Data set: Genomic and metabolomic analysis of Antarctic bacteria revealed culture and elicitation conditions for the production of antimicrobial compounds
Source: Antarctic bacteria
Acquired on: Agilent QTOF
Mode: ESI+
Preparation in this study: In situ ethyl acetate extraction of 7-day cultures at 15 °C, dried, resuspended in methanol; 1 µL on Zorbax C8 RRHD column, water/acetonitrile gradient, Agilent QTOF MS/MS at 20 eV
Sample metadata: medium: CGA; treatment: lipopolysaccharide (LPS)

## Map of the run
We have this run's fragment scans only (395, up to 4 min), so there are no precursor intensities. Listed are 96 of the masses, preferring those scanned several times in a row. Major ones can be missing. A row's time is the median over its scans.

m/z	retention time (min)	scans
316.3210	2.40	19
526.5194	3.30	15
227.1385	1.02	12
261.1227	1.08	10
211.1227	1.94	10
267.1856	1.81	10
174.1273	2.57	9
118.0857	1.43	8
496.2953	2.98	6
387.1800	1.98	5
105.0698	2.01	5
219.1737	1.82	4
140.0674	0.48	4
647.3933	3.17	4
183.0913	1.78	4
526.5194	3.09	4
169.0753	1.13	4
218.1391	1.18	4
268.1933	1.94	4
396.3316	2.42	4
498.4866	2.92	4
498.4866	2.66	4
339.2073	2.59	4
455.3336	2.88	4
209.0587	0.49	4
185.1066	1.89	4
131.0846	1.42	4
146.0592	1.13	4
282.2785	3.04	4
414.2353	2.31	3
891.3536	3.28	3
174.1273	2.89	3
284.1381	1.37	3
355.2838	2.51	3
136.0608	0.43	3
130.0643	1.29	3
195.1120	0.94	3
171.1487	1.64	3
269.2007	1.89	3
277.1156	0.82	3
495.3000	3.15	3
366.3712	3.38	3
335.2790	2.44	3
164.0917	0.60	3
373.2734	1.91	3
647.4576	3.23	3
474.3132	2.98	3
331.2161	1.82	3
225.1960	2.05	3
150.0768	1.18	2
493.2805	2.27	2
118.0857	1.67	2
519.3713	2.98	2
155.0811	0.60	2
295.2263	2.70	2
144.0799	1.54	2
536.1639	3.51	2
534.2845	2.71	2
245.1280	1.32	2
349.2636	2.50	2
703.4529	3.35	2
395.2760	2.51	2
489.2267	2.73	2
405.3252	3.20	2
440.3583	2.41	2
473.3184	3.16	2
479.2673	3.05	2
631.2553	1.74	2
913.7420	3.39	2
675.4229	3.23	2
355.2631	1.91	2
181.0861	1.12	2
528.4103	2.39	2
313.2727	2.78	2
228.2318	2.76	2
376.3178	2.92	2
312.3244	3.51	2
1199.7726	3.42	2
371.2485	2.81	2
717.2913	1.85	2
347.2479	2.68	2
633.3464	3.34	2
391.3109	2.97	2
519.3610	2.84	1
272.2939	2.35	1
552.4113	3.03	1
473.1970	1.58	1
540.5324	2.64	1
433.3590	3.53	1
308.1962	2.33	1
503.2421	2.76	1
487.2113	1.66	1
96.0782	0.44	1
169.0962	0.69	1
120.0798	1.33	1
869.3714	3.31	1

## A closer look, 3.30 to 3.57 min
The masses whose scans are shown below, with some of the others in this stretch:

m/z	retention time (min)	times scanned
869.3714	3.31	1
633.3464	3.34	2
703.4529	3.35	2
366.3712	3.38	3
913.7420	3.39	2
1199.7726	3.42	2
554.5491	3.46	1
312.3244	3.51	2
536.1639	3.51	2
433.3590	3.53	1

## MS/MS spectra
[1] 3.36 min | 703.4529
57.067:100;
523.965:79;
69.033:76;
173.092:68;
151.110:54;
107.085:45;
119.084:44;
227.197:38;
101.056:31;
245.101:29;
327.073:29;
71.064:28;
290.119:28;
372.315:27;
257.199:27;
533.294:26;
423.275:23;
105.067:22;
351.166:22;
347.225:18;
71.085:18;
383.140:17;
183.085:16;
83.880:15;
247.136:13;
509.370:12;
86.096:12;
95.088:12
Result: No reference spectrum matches. Formula: undetermined. Fragments with one fitting formula: 86.096 C5H12N+, 71.085 C5H11+.

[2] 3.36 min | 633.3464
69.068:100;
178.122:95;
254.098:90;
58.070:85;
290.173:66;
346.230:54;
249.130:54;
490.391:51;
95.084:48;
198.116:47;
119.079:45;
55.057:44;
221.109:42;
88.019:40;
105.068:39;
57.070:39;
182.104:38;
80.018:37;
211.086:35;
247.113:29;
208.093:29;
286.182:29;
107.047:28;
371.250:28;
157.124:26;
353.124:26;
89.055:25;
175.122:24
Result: The ion is C40H51NaO3P+. Another ion of the same compound would help confirm this.

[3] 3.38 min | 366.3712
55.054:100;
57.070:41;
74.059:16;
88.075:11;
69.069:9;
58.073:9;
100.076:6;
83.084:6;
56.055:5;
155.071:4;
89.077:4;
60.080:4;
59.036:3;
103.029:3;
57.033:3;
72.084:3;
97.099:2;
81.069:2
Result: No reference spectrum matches. Tentative formulas, best first: C24H48NO+ 0.82. The first would be C24H47NO as [M+H]+. Assuming C24H48NO+: fragment formulas: 100.076 C5H10NO+, 88.075 C4H10NO+, 74.059 C3H8NO+, 69.069 C5H9+, 57.070 C4H9+, 55.054 C4H7+.

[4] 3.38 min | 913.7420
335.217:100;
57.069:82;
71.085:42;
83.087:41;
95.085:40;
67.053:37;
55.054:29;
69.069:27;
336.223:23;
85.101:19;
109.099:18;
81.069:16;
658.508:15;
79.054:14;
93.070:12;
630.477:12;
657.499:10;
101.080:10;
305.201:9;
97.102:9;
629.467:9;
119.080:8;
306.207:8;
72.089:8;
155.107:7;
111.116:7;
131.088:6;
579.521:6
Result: Tentative composition C55H102NaO8+.
Peak formulas, by exact mass: 55.054: C4H7+; 57.069: C4H9+; 69.069: C5H9+; 71.085: C5H11+; 79.054: C6H7+; 85.101: C6H13+; 93.070: C7H9+; 95.085: C7H11+; 97.102: C7H13+; 111.116: C8H15+; 155.107: C9H15O2+; 335.217: C18H32NaO4+; 629.467: C37H66NaO6+; 657.499: C39H70NaO6+

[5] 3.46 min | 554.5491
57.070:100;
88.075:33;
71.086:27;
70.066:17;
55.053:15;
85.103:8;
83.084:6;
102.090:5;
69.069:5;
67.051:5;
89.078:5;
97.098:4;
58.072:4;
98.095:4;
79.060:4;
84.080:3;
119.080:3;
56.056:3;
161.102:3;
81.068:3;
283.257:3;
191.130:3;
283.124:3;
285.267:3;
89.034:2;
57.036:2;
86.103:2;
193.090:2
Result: Tentative composition C35H72NO3+.
Peak formulas, by exact mass: 55.053: C4H7+; 57.070: C4H9+; 69.069: C5H9+; 71.086: C5H11+; 83.084: C6H11+

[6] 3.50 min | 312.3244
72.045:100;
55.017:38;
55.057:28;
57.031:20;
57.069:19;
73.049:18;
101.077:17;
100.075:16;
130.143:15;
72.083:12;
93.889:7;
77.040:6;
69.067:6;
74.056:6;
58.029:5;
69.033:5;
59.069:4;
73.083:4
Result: The ion is C20H42NO+. This scan alone may not settle the call.
Peak formulas, by exact mass: 55.017: C3H3O+; 57.069: C4H9+; 58.029: C2H4NO+; 69.033: C4H5O+; 72.045: C3H6NO+; 100.075: C5H10NO+

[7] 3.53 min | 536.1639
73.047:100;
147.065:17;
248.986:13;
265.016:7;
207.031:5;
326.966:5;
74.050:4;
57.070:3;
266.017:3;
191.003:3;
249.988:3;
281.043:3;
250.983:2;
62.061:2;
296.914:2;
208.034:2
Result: Likely siloxane background ion.

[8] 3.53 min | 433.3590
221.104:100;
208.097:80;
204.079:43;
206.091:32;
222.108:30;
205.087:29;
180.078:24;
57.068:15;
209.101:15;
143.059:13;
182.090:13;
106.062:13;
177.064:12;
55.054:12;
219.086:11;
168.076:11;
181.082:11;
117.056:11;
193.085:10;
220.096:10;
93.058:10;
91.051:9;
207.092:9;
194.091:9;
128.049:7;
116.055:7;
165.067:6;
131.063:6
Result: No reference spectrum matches. Formula: undetermined. Fragments with one fitting formula: 128.049 C9H6N+, 57.068 C4H9+, 55.054 C4H7+.

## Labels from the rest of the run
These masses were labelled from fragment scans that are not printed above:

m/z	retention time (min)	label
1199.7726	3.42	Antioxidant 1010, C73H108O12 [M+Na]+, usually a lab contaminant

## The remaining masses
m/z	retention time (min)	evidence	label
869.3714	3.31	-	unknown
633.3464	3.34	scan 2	probably C40H51NaO3P+
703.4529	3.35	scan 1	unknown
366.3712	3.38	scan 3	unknown
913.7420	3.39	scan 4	tentatively C55H102NaO8+
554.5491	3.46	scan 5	tentatively C35H72NO3+
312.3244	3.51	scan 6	probably C20H42NO+
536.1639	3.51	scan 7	probably a siloxane background ion
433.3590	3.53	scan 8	unknown